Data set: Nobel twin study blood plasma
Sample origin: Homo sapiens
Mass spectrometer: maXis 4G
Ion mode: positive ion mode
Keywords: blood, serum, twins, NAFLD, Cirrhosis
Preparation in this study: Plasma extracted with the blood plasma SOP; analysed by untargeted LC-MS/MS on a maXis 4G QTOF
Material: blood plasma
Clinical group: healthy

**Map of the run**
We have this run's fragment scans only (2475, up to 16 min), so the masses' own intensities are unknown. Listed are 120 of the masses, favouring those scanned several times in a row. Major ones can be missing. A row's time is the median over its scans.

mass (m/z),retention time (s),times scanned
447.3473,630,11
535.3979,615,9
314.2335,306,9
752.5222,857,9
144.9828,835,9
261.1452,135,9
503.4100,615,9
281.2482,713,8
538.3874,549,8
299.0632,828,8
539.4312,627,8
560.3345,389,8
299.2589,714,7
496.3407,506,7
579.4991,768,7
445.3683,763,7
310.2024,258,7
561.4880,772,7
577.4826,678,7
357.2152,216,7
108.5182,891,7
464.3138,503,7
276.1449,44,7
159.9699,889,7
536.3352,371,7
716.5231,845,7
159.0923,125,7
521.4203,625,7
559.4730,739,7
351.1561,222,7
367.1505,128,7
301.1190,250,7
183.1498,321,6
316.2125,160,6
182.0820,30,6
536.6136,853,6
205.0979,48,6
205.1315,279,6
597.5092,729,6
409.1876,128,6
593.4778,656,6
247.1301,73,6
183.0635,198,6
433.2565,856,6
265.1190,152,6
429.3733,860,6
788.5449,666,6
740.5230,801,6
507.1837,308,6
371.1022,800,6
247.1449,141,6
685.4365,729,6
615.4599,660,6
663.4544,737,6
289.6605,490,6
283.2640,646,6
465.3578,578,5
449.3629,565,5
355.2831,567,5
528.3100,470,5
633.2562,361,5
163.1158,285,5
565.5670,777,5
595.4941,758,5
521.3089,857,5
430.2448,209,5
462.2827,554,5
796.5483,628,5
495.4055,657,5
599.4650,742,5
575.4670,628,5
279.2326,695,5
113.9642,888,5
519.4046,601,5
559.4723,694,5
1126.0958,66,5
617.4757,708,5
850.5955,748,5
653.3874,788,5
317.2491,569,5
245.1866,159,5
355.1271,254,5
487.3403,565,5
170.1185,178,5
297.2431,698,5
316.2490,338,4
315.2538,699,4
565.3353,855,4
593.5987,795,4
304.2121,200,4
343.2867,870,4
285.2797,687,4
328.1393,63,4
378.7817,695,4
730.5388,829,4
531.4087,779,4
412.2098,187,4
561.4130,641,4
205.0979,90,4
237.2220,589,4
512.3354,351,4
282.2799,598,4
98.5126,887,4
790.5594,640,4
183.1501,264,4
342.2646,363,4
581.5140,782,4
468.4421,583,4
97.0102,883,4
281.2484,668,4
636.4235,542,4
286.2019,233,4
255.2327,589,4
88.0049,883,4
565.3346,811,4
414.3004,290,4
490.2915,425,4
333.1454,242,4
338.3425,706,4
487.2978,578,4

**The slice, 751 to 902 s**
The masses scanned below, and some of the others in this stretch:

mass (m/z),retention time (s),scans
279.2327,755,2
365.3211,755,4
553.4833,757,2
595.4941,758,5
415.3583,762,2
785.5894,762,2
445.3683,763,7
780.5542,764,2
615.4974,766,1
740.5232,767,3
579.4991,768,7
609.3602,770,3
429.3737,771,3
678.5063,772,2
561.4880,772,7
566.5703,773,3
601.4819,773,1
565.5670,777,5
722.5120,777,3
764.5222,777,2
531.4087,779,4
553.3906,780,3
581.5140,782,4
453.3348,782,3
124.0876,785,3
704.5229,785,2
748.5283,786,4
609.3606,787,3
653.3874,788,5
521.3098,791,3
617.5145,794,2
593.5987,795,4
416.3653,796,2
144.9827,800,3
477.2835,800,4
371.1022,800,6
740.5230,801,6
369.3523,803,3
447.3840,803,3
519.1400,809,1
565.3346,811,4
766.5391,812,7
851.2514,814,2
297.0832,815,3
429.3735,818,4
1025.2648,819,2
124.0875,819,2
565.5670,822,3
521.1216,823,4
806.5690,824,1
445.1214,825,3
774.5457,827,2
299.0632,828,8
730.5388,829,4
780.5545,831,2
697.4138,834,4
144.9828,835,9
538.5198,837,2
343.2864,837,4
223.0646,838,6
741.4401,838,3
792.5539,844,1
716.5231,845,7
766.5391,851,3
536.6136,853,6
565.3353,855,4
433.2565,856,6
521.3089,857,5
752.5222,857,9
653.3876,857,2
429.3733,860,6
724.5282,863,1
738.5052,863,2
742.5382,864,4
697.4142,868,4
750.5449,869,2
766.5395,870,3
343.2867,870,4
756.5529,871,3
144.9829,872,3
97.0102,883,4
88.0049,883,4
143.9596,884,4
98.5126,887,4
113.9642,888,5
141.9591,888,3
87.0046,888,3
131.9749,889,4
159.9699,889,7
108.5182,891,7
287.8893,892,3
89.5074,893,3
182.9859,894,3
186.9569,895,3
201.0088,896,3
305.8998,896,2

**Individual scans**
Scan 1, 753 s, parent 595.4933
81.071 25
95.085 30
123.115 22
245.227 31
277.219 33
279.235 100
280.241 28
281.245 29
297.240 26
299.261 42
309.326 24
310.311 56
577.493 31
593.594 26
Tentative composition C36H67O6+.

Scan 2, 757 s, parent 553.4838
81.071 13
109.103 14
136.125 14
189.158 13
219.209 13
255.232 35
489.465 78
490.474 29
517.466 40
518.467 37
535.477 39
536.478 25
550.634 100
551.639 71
Tentative composition C34H65O5+.

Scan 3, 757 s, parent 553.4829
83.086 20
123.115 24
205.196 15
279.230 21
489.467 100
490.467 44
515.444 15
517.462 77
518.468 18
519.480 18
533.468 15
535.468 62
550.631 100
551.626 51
Tentative composition C34H65O5+. A better scan would help confirm this.

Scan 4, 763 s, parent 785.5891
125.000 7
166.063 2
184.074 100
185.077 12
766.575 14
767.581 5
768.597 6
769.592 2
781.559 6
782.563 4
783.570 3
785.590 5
Likely the lipid PC 36:3 (C44H82NO8P, [M+H]+). The selected precursor is its M+1 isotope peak.

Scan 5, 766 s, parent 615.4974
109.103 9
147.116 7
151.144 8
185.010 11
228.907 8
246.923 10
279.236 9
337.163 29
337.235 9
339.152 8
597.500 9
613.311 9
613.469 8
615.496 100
No annotation.

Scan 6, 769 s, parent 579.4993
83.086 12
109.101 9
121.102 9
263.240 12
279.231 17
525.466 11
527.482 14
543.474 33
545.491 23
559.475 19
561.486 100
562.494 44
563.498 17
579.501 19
The ion is C36H67O5+. A better scan would help confirm this.

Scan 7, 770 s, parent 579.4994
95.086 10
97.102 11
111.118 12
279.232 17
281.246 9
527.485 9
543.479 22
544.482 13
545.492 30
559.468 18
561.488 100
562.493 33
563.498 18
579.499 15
Tentative composition C36H67O5+.
Assigned peaks: 579.499: precursor | 561.488: C36H65O4+ (H2O lost) | 543.479: C36H63O3+ (2 H2O lost) | 279.232: C18H31O2+ | 111.118: C8H15+ | 97.102: C7H13+ | 95.086: C7H11+

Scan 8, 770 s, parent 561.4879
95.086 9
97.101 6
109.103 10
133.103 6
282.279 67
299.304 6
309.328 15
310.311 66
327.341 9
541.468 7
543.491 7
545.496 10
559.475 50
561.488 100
The ion is C36H65O4+. A better scan would help confirm this.

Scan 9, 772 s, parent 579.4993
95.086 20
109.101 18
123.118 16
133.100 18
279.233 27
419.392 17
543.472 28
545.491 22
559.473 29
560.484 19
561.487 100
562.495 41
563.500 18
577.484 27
Tentative composition C36H67O5+.

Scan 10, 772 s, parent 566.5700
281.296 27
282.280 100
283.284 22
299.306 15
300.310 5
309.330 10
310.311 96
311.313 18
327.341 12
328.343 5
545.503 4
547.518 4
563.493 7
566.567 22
[M+H]+ of C36H72N2O2; a weak lead is N-[2-(hexadecanoylamino)ethyl]octadecanamide, CCCCCCCCCCCCCCCCCC(=O)NCCNC(=O)CCCCCCCCCCCCCCC or something close to it. The selected precursor is its M+1 isotope peak.

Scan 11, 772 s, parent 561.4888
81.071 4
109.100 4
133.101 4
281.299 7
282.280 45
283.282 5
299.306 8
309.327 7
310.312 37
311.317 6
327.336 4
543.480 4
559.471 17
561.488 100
Tentative composition C36H65O4+. A better scan would help confirm this.

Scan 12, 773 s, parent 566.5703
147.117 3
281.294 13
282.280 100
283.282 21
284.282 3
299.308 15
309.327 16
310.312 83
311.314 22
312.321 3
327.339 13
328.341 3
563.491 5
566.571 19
[M+H]+ of C36H72N2O2; a weak lead is N-[2-(hexadecanoylamino)ethyl]octadecanamide, CCCCCCCCCCCCCCCCCC(=O)NCCNC(=O)CCCCCCCCCCCCCCC or something close to it. The selected precursor is its M+1 isotope peak.

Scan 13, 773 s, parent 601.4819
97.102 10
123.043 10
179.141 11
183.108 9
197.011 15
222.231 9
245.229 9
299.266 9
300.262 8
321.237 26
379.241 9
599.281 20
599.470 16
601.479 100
Tentative composition C36H66NaO5+. This ion alone may not settle the call.

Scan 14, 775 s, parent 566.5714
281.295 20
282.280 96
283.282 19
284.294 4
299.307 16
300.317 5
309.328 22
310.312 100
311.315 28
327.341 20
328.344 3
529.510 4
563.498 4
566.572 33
[M+H]+ of C36H72N2O2; a weak lead is N-[2-(hexadecanoylamino)ethyl]octadecanamide, CCCCCCCCCCCCCCCCCC(=O)NCCNC(=O)CCCCCCCCCCCCCCC or something close to it. The selected precursor is its M+1 isotope peak.

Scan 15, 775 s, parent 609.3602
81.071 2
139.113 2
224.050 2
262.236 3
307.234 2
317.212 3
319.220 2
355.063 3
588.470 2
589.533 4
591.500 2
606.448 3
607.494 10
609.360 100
Low-mass fragments fit 139.113 C9H15O+, 81.071 C6H9+.

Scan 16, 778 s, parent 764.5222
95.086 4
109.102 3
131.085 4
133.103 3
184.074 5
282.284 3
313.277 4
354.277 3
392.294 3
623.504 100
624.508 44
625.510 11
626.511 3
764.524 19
The ion is C43H75NO8P+.

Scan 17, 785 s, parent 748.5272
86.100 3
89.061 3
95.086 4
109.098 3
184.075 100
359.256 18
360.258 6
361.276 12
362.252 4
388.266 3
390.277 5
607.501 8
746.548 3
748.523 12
The ion is C43H75NO7P+. Class: Glycerophospholipids.
Assigned peaks: 748.523: precursor | 390.277: C20H41NO4P+ | 362.252: C25H32NO+ | 361.276: C23H37O3+ | 184.075: C5H15NO4P+

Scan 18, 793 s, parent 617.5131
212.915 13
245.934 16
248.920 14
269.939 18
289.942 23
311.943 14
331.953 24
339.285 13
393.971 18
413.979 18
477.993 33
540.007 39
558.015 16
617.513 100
Likely inorganic or metal-containing ion.

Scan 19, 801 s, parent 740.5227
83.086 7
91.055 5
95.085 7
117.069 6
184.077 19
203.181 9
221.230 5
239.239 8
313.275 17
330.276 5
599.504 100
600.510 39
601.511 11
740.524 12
The ion is C41H75NO8P+. Class: Glycerophospholipids.
Assigned peaks: 740.524: precursor | 599.504: C39H67O4+ (C2H8NO4P lost) | 313.275: C19H37O3+ | 239.239: C16H31O+ | 203.181: C15H23+ | 184.077: C12H10NO+ | 95.085: C7H11+ | 91.055: C7H7+ | 83.086: C6H11+

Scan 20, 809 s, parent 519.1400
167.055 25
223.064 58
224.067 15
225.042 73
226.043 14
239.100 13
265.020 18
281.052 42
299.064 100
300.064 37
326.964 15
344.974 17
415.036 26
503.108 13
No annotation.

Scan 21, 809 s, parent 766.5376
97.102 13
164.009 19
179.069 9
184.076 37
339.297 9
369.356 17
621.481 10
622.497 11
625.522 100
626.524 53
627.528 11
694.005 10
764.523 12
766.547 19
Tentative composition C43H77NO8P+. Class: Glycerophospholipids.
Assigned peaks: 766.547: precursor | 625.522: C41H69O4+ (C2H8NO4P lost) | 622.497: C37H69NO4P+ (C6H8O4 lost) | 184.076: C12H10NO+ | 97.102: C7H13+

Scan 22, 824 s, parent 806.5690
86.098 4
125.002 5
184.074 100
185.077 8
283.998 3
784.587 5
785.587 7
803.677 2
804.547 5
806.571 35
Level 3: PC 38:6 | C46H80NO8P | [M+H]+.
Assigned peaks: 806.571: precursor | 184.074: C5H15NO4P+

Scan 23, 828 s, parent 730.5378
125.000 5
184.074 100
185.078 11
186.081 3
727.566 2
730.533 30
phosphatidylcholine; PC 32:2; C40H76NO8P; [M+H]+.
Assigned peaks: 730.533: precursor | 184.074: C5H15NO4P+ | 125.000: C2H6O4P+

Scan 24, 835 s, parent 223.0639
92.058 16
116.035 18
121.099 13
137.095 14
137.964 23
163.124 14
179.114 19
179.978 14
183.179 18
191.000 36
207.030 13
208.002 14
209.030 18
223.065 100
No confident match or formula.

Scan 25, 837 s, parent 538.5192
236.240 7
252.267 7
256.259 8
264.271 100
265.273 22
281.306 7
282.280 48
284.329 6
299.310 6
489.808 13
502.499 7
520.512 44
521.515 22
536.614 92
Level 3: Cer 18:1;O2/16:0 | C34H67NO3 | [M+H]+. Double-bond positions are not determined.
Assigned peaks: 520.512: C34H66NO2+ (H2O lost) | 502.499: C34H64NO+ (2 H2O lost) | 282.280: C18H36NO+ | 264.271: C18H34N+ | 236.240: C16H30N+

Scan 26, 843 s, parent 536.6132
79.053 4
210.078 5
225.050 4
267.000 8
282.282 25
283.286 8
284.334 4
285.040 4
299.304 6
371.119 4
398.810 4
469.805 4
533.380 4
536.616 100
Tentative composition C37H78N+.

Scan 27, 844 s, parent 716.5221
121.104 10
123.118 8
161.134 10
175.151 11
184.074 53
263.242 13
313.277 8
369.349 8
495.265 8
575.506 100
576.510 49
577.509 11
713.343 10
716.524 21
The ion is C39H75NO8P+. Class: Glycerophospholipids.
Assigned peaks: 716.524: precursor | 575.506: C37H67O4+ (C2H8NO4P lost) | 313.277: C19H37O3+ | 184.074: C5H15NO4P+ | 161.134: C12H17+ | 123.118: C9H15+

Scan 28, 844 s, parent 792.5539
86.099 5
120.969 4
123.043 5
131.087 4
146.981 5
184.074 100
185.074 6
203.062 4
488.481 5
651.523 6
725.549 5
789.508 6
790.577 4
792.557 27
C45H79NO8P+; most likely C45H78NO8P as [M+H]+. No structure assigned. Class: Glycerophospholipids.
Assigned peaks: 792.557: precursor | 725.549: C42H78O7P+ (C3HNO lost) | 184.074: C5H15NO4P+ | 120.969: C2H2O4P+

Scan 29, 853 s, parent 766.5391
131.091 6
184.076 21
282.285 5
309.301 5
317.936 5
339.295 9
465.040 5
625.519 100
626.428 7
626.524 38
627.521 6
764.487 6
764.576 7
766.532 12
The ion is C43H77NO8P+.

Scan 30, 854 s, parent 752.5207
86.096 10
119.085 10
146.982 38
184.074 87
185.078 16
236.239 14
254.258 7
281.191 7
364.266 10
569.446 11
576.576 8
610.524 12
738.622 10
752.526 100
Tentative composition C42H75NO8P+. Class: Glycerophospholipids.
Assigned peaks: 752.526: precursor | 364.266: C25H34NO+ | 281.191: C20H25O+ | 236.239: C16H30N+ | 184.074: C5H15NO4P+ | 119.085: C9H11+ | 86.096: C5H12N+

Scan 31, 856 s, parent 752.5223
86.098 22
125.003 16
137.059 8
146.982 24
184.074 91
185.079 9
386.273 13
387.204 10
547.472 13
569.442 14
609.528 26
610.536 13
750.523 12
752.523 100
Likely the lipid PC 34:5 (C42H74NO8P, [M+H]+).
Assigned peaks: 752.523: precursor | 609.528: C41H69O3+ (CH6NO5P lost) | 547.472: C35H63O4+ | 386.273: C24H36NO3+ | 184.074: C5H15NO4P+ | 137.059: C8H9O2+ | 86.098: C5H12N+

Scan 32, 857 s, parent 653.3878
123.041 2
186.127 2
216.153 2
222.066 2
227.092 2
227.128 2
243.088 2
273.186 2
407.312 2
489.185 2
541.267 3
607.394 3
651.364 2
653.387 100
Likely siloxane background ion. A better scan would help confirm this.

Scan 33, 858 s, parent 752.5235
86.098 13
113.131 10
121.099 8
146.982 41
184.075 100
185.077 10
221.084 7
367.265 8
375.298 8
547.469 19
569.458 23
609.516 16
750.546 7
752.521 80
Likely the lipid PC 34:5 (C42H74NO8P, [M+H]+).
Assigned peaks: 752.521: precursor | 367.265: C25H35O2+ | 184.075: C5H15NO4P+

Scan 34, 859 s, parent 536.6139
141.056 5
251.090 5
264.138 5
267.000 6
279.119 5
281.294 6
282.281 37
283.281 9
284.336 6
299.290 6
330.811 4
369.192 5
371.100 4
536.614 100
Tentative composition C37H78N+.

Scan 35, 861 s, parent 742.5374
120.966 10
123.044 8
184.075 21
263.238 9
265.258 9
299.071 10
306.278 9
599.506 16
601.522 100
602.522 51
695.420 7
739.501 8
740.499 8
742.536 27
The ion is C41H77NO8P+. Class: Glycerophospholipids.
Assigned peaks: 742.536: precursor | 601.522: C39H69O4+ (C2H8NO4P lost) | 599.506: C39H67O4+ | 263.238: C18H31O+ | 184.075: C5H15NO4P+ | 123.044: C7H7O2+

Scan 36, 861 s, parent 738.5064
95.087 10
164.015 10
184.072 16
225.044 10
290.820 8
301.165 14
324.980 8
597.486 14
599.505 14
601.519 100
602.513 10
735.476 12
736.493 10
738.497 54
Precursor loses C2H8NO4P to 597.486. Low-mass fragments fit 95.087 C7H11+.

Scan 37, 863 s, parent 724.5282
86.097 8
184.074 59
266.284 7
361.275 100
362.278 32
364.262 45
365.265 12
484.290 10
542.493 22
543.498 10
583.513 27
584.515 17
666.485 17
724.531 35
The ion is C41H75NO7P+. Class: Glycerophospholipids.
Assigned peaks: 724.531: precursor | 666.485: C38H69NO6P+ (C3H6O lost) | 583.513: C39H67O3+ (C2H8NO4P lost) | 364.262: C18H39NO4P+ | 361.275: C23H37O3+ | 266.284: C18H36N+ | 184.074: C5H15NO4P+ | 86.097: C5H12N+

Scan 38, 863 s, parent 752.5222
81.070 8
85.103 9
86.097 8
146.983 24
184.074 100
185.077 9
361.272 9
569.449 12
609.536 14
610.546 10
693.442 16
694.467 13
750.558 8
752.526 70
Likely the lipid PC 34:5 (C42H74NO8P, [M+H]+).
Assigned peaks: 752.526: precursor | 610.546: C37H72NO5+ (C5H3O3P lost) | 184.074: C5H15NO4P+ | 86.097: C5H12N+ | 81.070: C6H9+

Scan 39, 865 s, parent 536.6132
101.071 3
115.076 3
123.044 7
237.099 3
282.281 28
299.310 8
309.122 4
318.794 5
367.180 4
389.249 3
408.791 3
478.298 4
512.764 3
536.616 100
Low-mass fragments fit 115.076 C6H11O2+, 101.071 C4H9N2O+.

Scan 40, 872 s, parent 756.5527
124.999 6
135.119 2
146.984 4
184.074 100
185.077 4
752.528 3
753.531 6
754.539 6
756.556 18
C42H79NO8P+; most likely C42H78NO8P as [M+H]+. No structure assigned. Class: Glycerophospholipids.
Assigned peaks: 756.556: precursor | 184.074: C5H15NO4P+

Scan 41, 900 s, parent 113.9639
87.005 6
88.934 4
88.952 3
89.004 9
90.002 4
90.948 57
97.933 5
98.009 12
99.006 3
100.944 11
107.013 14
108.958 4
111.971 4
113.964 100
Likely iron adduct ion: FeC2H4NO+.

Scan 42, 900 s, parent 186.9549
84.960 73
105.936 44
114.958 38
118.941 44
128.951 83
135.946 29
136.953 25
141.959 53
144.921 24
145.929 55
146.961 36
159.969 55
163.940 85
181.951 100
Likely inorganic or metal-containing ion.

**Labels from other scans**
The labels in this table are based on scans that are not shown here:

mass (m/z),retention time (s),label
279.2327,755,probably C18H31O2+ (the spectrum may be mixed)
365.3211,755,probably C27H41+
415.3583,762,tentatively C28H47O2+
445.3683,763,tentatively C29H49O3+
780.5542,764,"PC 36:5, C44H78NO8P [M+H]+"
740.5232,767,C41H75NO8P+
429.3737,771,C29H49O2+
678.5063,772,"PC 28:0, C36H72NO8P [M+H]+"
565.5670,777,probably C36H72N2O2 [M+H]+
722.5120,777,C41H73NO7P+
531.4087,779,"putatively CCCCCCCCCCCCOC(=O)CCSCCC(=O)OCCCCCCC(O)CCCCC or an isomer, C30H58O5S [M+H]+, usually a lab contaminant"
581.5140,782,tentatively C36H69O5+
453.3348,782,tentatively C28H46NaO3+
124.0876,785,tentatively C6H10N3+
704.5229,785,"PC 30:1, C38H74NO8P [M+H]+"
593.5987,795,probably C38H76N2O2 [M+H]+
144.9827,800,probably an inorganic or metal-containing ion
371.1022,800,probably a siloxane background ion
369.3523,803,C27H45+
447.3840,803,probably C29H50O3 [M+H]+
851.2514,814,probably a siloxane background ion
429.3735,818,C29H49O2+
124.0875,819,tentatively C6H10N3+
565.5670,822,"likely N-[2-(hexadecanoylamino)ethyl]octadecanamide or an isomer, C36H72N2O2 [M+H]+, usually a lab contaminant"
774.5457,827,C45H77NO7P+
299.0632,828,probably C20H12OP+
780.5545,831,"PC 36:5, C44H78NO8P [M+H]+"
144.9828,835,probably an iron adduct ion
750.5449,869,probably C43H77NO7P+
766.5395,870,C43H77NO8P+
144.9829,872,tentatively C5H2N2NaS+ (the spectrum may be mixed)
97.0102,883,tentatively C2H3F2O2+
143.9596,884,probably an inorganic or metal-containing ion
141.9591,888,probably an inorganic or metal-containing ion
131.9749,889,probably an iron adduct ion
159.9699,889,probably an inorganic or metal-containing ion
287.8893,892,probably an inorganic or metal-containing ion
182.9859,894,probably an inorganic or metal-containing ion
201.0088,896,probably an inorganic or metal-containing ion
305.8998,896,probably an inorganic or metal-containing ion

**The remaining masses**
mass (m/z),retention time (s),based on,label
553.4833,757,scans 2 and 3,tentatively C34H65O5+
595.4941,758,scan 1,tentatively C36H67O6+
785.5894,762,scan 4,perhaps an isotope peak of C44H83NO8P+
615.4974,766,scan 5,no label
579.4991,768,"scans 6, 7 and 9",probably C36H67O5+
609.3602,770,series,"probably a PEG-type polymer or detergent, one of a series 44.026 Da apart in neutral mass"
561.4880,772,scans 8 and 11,probably C36H65O4+
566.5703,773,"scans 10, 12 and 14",perhaps an isotope peak of C36H73N2O2+
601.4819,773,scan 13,tentatively C36H66NaO5+
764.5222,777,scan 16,probably C43H75NO8P+
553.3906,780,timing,"probably [M+Na]+ of the molecule that gives 531.4087 (putatively CCCCCCCCCCCCOC(=O)CCSCCC(=O)OCCCCCCC(O)CCCCC or an isomer), usually a lab contaminant"
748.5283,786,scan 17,C43H75NO7P+
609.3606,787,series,"probably a PEG-type polymer or detergent, one of a series 44.026 Da apart in neutral mass"
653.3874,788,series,"probably a PEG-type polymer or detergent, one of a series 44.026 Da apart in neutral mass"
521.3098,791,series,"probably a PEG-type polymer or detergent, one of a series 44.026 Da apart in neutral mass"
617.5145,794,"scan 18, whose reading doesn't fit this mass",no label
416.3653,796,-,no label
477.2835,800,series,"probably a PEG-type polymer or detergent, one of a series 44.026 Da apart in neutral mass"
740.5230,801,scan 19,C41H75NO8P+
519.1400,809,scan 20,no label
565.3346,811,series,"probably a PEG-type polymer or detergent, one of a series 44.026 Da apart in neutral mass"
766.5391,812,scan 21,tentatively C43H77NO8P+
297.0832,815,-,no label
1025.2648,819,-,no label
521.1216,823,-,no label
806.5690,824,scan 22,"PC 38:6, C46H80NO8P [M+H]+"
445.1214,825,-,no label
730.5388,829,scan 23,"PC 32:2, C40H76NO8P [M+H]+"
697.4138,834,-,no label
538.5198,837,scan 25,"Cer 18:1;O2/16:0, C34H67NO3 [M+H]+"
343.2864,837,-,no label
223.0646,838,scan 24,no label
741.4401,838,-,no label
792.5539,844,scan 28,probably C45H78NO8P [M+H]+
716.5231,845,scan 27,C39H75NO8P+
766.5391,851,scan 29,probably C43H77NO8P+
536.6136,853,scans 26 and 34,tentatively C37H78N+
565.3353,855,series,"probably a PEG-type polymer or detergent, one of a series 44.026 Da apart in neutral mass"
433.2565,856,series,"probably a PEG-type polymer or detergent, one of a series 44.026 Da apart in neutral mass"
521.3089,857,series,"probably a PEG-type polymer or detergent, one of a series 44.026 Da apart in neutral mass"
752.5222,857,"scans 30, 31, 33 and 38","likely PC 34:5, C42H74NO8P [M+H]+"
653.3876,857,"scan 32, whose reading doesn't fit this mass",no label
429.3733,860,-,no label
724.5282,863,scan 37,C41H75NO7P+
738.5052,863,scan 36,no label
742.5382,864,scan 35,C41H77NO8P+
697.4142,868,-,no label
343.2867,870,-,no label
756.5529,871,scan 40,probably C42H78NO8P [M+H]+
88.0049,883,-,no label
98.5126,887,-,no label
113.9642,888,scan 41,probably an iron adduct ion
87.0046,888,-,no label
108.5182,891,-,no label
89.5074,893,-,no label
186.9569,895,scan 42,probably an inorganic or metal-containing ion

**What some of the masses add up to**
- At 779 s, 2 masses probably come from one molecule, putatively CCCCCCCCCCCCOC(=O)CCSCCC(=O)OCCCCCCC(O)CCCCC or an isomer (C30H58O5S), usually a lab contaminant: 531.4087 [M+H]+ and 553.3906 [M+Na]+.